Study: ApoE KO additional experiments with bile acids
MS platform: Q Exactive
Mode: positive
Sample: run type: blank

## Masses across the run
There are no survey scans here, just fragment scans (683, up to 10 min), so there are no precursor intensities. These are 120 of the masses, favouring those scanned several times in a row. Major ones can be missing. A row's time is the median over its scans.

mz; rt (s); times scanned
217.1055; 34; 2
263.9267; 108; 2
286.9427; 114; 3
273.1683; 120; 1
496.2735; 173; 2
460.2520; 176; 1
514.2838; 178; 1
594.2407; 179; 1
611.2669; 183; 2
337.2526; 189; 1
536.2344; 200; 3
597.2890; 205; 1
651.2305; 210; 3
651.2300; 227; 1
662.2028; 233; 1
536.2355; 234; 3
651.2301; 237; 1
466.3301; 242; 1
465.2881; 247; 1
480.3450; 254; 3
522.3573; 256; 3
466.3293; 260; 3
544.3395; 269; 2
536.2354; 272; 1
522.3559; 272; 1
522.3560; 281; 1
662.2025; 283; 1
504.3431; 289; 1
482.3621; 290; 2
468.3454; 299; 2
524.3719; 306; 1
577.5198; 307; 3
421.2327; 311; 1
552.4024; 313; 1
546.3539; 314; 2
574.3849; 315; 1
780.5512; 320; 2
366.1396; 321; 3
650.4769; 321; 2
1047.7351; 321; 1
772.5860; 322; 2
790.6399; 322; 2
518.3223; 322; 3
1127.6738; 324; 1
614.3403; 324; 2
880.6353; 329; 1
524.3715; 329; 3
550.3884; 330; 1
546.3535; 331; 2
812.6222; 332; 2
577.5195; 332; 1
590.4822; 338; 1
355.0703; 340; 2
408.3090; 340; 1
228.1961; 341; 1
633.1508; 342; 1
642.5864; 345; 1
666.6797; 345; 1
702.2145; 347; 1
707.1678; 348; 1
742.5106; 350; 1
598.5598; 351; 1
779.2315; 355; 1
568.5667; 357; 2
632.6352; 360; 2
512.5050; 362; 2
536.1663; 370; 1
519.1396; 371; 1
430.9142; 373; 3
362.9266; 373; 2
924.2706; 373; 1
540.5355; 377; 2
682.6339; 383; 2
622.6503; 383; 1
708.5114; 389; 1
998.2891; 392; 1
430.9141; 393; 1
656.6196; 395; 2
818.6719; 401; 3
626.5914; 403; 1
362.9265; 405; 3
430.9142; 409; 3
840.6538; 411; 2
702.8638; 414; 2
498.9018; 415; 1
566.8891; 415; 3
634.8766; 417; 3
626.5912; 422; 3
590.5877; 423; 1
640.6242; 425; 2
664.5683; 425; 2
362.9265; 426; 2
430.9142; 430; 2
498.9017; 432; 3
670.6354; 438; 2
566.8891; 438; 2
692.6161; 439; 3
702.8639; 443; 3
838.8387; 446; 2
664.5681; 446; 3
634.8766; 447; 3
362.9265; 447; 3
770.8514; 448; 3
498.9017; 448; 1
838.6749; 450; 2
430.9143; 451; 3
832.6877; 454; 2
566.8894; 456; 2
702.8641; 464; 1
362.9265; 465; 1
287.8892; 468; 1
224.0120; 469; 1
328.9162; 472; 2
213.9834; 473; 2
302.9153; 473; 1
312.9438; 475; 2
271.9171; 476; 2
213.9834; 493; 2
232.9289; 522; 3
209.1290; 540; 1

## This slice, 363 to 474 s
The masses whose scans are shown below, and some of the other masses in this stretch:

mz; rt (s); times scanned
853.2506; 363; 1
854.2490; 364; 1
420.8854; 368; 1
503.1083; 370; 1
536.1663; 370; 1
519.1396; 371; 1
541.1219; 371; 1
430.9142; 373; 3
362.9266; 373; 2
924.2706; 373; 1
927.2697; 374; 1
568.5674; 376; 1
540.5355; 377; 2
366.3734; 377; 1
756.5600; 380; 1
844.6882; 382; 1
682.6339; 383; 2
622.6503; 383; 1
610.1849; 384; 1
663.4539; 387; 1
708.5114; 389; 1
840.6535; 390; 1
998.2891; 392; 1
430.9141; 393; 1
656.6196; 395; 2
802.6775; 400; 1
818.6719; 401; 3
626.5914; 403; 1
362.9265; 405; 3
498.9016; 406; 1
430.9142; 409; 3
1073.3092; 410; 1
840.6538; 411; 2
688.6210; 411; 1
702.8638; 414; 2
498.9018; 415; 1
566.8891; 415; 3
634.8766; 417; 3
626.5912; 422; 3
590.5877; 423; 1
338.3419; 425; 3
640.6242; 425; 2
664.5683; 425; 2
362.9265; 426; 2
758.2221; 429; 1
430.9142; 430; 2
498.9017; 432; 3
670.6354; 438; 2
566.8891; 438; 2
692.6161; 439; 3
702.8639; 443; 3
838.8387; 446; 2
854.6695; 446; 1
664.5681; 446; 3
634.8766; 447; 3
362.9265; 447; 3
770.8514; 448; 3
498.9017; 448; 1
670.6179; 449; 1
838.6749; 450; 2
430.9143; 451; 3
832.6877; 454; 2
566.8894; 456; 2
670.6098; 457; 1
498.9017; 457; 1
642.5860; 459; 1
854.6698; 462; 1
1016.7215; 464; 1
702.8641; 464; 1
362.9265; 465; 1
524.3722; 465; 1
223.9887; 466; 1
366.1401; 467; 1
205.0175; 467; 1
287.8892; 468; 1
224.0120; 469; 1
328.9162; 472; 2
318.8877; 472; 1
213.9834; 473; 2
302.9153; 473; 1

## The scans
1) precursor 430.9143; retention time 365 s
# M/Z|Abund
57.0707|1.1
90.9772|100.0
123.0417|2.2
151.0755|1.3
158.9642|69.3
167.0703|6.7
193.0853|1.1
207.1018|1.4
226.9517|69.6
Likely salt cluster ion. (p = 0.84)

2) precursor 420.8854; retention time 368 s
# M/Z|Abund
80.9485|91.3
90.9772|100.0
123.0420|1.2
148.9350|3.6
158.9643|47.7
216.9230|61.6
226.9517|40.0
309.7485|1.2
Likely inorganic or metal-containing ion. (p = 0.80)

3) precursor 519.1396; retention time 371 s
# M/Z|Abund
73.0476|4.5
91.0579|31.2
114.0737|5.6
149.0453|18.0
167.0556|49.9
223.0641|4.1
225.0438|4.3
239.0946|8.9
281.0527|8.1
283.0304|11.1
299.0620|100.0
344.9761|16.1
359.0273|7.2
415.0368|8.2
Likely siloxane background ion. (p = 0.95)

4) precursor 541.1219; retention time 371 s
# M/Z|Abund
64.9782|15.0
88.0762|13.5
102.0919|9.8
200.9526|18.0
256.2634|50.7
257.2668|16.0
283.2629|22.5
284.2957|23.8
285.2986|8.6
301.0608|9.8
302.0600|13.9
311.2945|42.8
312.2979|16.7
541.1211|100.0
Small ions: 102.0919 C5H12NO+, 88.0762 C4H10NO+.

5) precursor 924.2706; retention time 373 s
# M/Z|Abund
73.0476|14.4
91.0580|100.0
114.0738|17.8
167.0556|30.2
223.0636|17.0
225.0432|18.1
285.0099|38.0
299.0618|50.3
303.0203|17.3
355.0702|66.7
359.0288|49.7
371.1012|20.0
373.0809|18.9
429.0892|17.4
Likely siloxane background ion. (p = 0.95)

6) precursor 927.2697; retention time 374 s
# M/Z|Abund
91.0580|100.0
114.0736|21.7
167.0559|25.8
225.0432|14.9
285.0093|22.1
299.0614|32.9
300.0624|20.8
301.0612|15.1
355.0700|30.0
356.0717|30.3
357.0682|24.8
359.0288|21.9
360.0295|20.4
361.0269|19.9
No annotation.

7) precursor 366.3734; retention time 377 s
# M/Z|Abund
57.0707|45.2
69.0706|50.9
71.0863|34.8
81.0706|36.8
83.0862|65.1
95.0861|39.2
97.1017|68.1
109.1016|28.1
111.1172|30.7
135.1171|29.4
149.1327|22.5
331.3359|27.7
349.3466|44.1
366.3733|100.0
C24H48NO+; most likely C24H47NO as [M+H]+. No structure assigned. (p = 0.95).
Peaks:
- 57.0707 C4H9+
- 69.0706 C5H9+
- 71.0863 C5H11+
- 81.0706 C6H9+
- 83.0862 C6H11+
- 95.0861 C7H11+
- 97.1017 C7H13+
- 109.1016 C8H13+
- 111.1172 C8H15+
- 135.1171 C10H15+
- 149.1327 C11H17+
- 331.3359 C24H43+ (loss of H2O + NH3)
- 349.3466 C24H45O+ (loss of NH3)
- 366.3733 precursor

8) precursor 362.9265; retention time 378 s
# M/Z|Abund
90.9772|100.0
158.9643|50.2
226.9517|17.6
Likely salt cluster ion. (p = 0.80)

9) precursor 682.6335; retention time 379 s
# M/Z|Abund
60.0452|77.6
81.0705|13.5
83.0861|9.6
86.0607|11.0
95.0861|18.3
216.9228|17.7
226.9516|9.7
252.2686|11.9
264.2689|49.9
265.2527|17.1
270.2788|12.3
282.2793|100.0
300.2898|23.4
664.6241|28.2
Tentatively the lipid Cer 42:1;O4 (C42H83NO5, [M+H]+). (p = 0.52).
Peaks:
- 60.0452 C2H6NO+
- 81.0705 C6H9+
- 83.0861 C6H11+
- 86.0607 C4H8NO+
- 95.0861 C7H11+
- 252.2686 C17H34N+
- 264.2689 C18H34N+
- 265.2527 C18H33O+
- 270.2788 C17H36NO+
- 282.2793 C18H36NO+
- 300.2898 C18H38NO2+
- 664.6241 C42H82NO4+ (loss of H2O)

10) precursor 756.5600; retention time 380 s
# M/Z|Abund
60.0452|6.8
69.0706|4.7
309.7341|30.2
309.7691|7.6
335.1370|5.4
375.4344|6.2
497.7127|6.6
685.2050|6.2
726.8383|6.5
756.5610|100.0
The ion is C40H79NNaO10+. Another ion of the same compound would help confirm this.

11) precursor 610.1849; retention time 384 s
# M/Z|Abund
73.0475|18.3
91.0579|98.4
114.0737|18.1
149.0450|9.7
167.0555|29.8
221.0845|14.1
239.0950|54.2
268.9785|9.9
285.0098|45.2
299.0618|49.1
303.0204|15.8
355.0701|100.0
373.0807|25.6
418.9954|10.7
Likely siloxane background ion. (p = 0.95)

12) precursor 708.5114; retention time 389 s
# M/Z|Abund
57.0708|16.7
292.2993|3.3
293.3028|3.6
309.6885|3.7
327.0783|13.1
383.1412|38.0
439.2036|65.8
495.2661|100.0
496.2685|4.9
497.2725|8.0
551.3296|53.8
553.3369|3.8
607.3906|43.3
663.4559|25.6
Neutral losses: C2H7N to 663.4559. Small ions: 57.0708 C4H9+.

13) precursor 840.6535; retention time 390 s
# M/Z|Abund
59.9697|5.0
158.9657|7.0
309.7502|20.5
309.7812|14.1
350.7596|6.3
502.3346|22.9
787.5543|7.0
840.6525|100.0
The ion is C46H91NNaO10+. Another ion of the same compound would help confirm this.

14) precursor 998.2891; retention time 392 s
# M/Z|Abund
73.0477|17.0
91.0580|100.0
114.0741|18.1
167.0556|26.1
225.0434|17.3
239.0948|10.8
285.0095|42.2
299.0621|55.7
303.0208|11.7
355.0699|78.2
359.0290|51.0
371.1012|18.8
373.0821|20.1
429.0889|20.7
Likely siloxane background ion. (p = 0.95)

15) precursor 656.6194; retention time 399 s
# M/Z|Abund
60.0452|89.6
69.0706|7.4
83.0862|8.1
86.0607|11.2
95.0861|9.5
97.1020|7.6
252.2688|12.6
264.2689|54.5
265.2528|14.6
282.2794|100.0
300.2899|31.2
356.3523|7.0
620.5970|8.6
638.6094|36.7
Tentatively the lipid Cer 40:0;O4 (C40H81NO5, [M+H]+). (p = 0.57).
Peaks:
- 60.0452 C2H6NO+
- 69.0706 C5H9+
- 83.0862 C6H11+
- 86.0607 C4H8NO+
- 95.0861 C7H11+
- 97.1020 C7H13+
- 252.2688 C17H34N+
- 264.2689 C18H34N+
- 265.2528 C18H33O+
- 282.2794 C18H36NO+
- 300.2899 C18H38NO2+
- 356.3523 C22H46NO2+
- 620.5970 C40H78NO3+ (loss of 2 H2O)
- 638.6094 C40H80NO4+ (loss of H2O)

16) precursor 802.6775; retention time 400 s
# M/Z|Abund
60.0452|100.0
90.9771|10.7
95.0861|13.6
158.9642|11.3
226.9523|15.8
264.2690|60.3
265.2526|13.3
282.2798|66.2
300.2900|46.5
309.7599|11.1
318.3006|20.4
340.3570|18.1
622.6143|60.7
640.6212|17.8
C46H92NO9+; most likely C46H91NO9 as [M+H]+. No structure assigned. (p = 0.84).
Peaks:
- 60.0452 C2H6NO+
- 95.0861 C7H11+
- 264.2690 C18H34N+
- 265.2526 C18H33O+
- 282.2798 C18H36NO+
- 300.2900 C18H38NO2+
- 318.3006 C18H40NO3+
- 340.3570 C22H46NO+
- 622.6143 C40H80NO3+

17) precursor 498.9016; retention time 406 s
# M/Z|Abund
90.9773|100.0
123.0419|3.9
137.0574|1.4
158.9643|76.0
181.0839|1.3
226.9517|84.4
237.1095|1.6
Likely salt cluster ion. (p = 0.96)

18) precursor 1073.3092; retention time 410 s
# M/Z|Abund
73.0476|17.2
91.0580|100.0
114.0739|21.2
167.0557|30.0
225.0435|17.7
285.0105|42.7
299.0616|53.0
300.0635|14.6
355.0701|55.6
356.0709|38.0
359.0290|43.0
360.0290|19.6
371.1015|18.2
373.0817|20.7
Likely siloxane background ion. (p = 0.95)

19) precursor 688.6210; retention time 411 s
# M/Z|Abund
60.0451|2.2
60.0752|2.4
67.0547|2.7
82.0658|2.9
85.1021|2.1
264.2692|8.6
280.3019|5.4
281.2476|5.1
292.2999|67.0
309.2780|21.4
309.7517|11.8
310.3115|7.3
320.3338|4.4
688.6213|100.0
Tentatively the lipid Cer 42:1;O3 (C42H83NO4, [M+Na]+). (p = 0.52).
Peaks:
- 82.0658 C5H8N+
- 264.2692 C18H34N+
- 280.3019 C19H38N+
- 281.2476 C18H33O2+
- 310.3115 C20H40NO+
- 320.3338 C22H42N+
- 688.6213 precursor

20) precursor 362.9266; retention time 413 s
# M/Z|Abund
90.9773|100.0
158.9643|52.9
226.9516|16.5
Likely salt cluster ion. (p = 0.94)

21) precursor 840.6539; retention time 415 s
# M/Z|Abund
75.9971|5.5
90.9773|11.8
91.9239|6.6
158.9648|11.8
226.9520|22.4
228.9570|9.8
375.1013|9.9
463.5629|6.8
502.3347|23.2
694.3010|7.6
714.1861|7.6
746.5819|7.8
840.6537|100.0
The ion is C46H91NNaO10+. Another ion of the same compound would help confirm this.

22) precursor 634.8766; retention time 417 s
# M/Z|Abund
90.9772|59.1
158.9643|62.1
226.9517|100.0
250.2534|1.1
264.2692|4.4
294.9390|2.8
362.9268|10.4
Likely salt cluster ion. (p = 0.80)

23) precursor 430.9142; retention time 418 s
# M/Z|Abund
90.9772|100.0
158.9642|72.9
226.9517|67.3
Likely salt cluster ion. (p = 0.84)

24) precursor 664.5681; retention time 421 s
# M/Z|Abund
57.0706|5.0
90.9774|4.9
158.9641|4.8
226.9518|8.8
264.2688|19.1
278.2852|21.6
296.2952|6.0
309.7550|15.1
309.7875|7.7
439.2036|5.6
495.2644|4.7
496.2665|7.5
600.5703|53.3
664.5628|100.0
Small ions: 57.0706 C4H9+. Tentative formulas, best first: C44H74NO3+, score 0.34.

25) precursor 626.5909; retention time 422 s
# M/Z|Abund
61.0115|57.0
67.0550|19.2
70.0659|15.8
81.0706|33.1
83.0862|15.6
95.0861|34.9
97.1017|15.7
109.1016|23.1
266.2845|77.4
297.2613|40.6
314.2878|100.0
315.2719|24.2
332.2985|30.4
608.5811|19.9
Tentative composition C39H80NO2S+. (p = 0.59).
Ranked candidates for C39H79NO2S [M+H]+:
- CCCCCCCCCCCCCCCCCCCC(=O)NC(CSC)C(O)CCCCCCCCCCCCCCC (in silico) (0.12)
- other (0.88)
Peaks:
- 61.0115 C2H5S+
- 67.0550 C5H7+
- 70.0659 C4H8N+
- 81.0706 C6H9+
- 83.0862 C6H11+
- 95.0861 C7H11+
- 97.1017 C7H13+
- 109.1016 C8H13+
- 266.2845 C18H36N+
- 297.2613 C19H37S+
- 314.2878 C19H40NS+
- 315.2719 C19H39OS+
- 332.2985 C19H42NOS+
- 608.5811 C39H78NOS+ (loss of H2O)

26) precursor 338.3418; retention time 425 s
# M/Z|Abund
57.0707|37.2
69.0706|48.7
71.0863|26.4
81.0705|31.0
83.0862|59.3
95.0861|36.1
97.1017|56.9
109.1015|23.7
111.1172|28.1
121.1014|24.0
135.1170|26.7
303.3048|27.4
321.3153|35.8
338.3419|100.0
C22H44NO+; most likely C22H43NO as [M+H]+. No structure assigned. (p = 0.96).
Peaks:
- 57.0707 C4H9+
- 69.0706 C5H9+
- 71.0863 C5H11+
- 81.0705 C6H9+
- 83.0862 C6H11+
- 95.0861 C7H11+
- 97.1017 C7H13+
- 109.1015 C8H13+
- 111.1172 C8H15+
- 121.1014 C9H13+
- 135.1170 C10H15+
- 303.3048 C22H39+ (loss of H2O + NH3)
- 321.3153 C22H41O+ (loss of NH3)
- 338.3419 precursor

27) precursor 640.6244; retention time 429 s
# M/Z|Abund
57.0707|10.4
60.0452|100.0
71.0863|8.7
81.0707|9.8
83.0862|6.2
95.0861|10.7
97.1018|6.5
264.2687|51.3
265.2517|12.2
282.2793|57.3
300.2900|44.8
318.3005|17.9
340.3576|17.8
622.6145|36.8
Tentatively the lipid Cer 40:0;O3 (C40H81NO4, [M+H]+). (p = 0.62).
Peaks:
- 57.0707 C4H9+
- 60.0452 C2H6NO+
- 71.0863 C5H11+
- 81.0707 C6H9+
- 83.0862 C6H11+
- 95.0861 C7H11+
- 97.1018 C7H13+
- 264.2687 C18H34N+
- 282.2793 C18H36NO+
- 300.2900 C18H38NO2+
- 318.3005 C18H40NO3+
- 340.3576 C22H46NO+
- 622.6145 C40H80NO3+ (loss of H2O)

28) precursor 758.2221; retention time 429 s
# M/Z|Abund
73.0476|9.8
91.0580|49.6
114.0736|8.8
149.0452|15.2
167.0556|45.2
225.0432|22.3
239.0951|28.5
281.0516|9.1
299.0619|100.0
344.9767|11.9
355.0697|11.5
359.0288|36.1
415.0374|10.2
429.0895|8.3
Likely siloxane background ion. (p = 0.95)

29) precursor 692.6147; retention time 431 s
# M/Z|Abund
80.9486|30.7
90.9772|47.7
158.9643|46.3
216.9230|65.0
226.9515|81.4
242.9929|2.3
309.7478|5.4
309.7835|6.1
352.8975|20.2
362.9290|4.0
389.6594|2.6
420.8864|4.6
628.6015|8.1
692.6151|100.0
The ion is C41H83NNaO5+. Another ion of the same compound would help confirm this. Much of the strong signal is not assigned to this ion.

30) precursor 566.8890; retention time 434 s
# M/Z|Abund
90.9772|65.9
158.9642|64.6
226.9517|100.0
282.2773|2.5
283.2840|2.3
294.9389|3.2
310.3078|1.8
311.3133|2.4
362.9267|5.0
Likely salt cluster ion. (p = 0.80)

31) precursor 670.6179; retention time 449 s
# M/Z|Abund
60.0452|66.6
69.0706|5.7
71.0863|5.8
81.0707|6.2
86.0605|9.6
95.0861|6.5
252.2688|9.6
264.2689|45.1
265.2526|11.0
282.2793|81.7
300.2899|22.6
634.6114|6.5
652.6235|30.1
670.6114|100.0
Small ions: 95.0861 C7H11+, 86.0605 C4H8NO+, 81.0707 C6H9+, 71.0863 C5H11+, 69.0706 C5H9+, 60.0452 C2H6NO+. Tentative formulas, best first: C44H80NO3+, score 0.40.

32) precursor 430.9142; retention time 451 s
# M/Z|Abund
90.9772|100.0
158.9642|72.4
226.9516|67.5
Likely salt cluster ion. (p = 0.84)

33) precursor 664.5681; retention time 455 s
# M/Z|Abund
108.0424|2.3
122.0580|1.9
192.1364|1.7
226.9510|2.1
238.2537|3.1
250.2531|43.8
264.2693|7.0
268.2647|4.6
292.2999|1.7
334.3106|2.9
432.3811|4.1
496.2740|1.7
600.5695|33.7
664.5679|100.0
C39H79NNaO3S+; most likely C39H79NO3S as [M+Na]+. No structure assigned. Another ion of the same compound would help confirm this. (p = 0.74).
Peaks:
- 108.0424 C4H7NNaO+
- 122.0580 C5H9NNaO+
- 238.2537 C16H32N+
- 250.2531 C17H32N+
- 264.2693 C18H34N+
- 268.2647 C17H34NO+
- 432.3811 C26H51NNaO2+
- 600.5695 C38H75NNaO2+ (loss of CH4OS)
- 664.5679 precursor

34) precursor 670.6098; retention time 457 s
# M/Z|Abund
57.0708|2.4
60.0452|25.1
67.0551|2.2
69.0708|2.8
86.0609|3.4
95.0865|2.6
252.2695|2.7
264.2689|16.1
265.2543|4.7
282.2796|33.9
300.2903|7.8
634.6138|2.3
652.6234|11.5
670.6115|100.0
Small ions: 95.0865 C7H11+, 86.0609 C4H8NO+, 69.0708 C5H9+, 67.0551 C5H7+, 60.0452 C2H6NO+, 57.0708 C4H9+. Tentative formulas, best first: C39H80N3O5+, score 0.16.

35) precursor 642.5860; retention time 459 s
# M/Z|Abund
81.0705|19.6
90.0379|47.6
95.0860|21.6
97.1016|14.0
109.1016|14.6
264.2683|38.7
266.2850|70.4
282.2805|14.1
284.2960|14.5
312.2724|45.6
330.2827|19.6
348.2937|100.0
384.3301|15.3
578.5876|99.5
C39H80NO3S+; most likely C39H79NO3S as [M+H]+. No structure assigned. (p = 0.80).
Peaks:
- 81.0705 C6H9+
- 90.0379 C3H8NS+
- 95.0860 C7H11+
- 97.1016 C7H13+
- 109.1016 C8H13+
- 264.2683 C18H34N+
- 266.2850 C18H36N+
- 282.2805 C18H36NO+
- 284.2960 C18H38NO+
- 312.2724 C19H38NS+
- 330.2827 C19H40NOS+
- 348.2937 C19H42NO2S+
- 384.3301 C23H46NOS+
- 578.5876 C38H76NO2+ (loss of CH4OS)

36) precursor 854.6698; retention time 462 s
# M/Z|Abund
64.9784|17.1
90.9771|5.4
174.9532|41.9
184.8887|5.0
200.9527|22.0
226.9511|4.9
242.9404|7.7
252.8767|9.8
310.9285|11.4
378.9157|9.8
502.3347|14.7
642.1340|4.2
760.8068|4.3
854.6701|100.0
The ion is C47H93NNaO10+. Another ion of the same compound would help confirm this.

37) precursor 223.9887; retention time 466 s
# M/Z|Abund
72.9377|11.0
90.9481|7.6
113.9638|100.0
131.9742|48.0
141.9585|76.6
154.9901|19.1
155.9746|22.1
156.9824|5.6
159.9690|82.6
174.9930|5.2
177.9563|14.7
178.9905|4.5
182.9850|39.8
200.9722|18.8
Likely inorganic or metal-containing ion. (p = 0.80)

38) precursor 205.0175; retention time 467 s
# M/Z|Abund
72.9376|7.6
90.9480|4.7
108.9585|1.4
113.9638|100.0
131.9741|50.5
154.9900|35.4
Likely inorganic or metal-containing ion. (p = 0.80)

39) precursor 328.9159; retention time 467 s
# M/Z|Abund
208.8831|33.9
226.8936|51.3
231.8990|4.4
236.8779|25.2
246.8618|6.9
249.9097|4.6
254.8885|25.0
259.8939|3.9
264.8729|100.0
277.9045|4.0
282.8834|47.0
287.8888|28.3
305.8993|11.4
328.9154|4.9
Likely inorganic or metal-containing ion. (p = 0.80)

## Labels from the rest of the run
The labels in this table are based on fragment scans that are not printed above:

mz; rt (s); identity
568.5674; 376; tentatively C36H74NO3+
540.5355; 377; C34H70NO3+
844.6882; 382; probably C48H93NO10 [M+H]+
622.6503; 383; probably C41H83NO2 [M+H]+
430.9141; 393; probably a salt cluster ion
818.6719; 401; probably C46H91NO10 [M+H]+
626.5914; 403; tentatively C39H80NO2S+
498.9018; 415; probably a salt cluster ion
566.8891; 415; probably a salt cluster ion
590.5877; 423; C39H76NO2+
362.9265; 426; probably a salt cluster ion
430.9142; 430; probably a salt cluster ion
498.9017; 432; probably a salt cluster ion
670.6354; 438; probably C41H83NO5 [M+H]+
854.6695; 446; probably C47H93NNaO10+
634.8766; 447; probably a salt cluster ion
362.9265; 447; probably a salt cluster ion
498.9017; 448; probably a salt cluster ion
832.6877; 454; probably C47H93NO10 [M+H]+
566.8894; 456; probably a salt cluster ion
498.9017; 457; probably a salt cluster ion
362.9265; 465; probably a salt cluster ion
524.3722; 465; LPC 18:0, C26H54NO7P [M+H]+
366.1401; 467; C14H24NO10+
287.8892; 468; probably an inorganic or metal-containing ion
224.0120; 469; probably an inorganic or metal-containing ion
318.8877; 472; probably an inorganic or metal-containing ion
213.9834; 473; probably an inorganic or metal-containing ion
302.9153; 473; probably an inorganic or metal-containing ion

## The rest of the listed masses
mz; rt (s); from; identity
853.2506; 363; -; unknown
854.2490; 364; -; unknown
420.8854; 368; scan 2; probably an inorganic or metal-containing ion
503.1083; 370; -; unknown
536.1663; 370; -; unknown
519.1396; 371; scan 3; probably a siloxane background ion
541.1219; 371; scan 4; unknown
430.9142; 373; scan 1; probably a salt cluster ion
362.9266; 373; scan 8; probably a salt cluster ion
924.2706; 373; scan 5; probably a siloxane background ion
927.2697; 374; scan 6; unknown
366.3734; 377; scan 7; probably C24H47NO [M+H]+
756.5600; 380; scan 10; probably C40H79NNaO10+
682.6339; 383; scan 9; tentatively Cer 42:1;O4, C42H83NO5 [M+H]+
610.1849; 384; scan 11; probably a siloxane background ion
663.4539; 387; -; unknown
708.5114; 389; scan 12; unknown
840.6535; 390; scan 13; probably C46H91NNaO10+
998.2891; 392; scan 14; probably a siloxane background ion
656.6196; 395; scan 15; tentatively Cer 40:0;O4, C40H81NO5 [M+H]+
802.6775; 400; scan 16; probably C46H91NO9 [M+H]+
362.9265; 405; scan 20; probably a salt cluster ion
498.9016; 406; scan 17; probably a salt cluster ion
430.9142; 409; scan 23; probably a salt cluster ion
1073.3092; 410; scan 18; probably a siloxane background ion
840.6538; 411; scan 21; probably C46H91NNaO10+
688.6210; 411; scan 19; tentatively Cer 42:1;O3, C42H83NO4 [M+Na]+
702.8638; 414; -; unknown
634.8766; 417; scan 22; probably a salt cluster ion
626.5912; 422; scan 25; tentatively C39H80NO2S+
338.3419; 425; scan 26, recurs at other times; probably C22H43NO [M+H]+ (perhaps background, or a peak's tail)
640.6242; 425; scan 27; tentatively Cer 40:0;O3, C40H81NO4 [M+H]+
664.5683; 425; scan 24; unknown
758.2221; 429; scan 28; probably a siloxane background ion
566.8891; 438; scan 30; probably a salt cluster ion
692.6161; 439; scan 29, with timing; probably [M+Na]+ of the molecule that gives 670.6354 (C41H83NO5)
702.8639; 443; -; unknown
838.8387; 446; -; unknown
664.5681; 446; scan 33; probably C39H79NO3S [M+Na]+
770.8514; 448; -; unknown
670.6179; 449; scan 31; unknown
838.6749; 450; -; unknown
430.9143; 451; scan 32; probably a salt cluster ion
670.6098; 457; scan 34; unknown
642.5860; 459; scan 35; probably C39H79NO3S [M+H]+
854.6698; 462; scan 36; probably C47H93NNaO10+
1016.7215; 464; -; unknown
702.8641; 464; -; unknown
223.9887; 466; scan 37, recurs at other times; probably an inorganic or metal-containing ion (perhaps background, or a peak's tail)
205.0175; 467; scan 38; probably an inorganic or metal-containing ion
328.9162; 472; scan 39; probably an inorganic or metal-containing ion

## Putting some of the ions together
- At 438 s, 2 masses probably come from one molecule, C41H83NO5: 670.6354 [M+H]+ and 692.6161 [M+Na]+.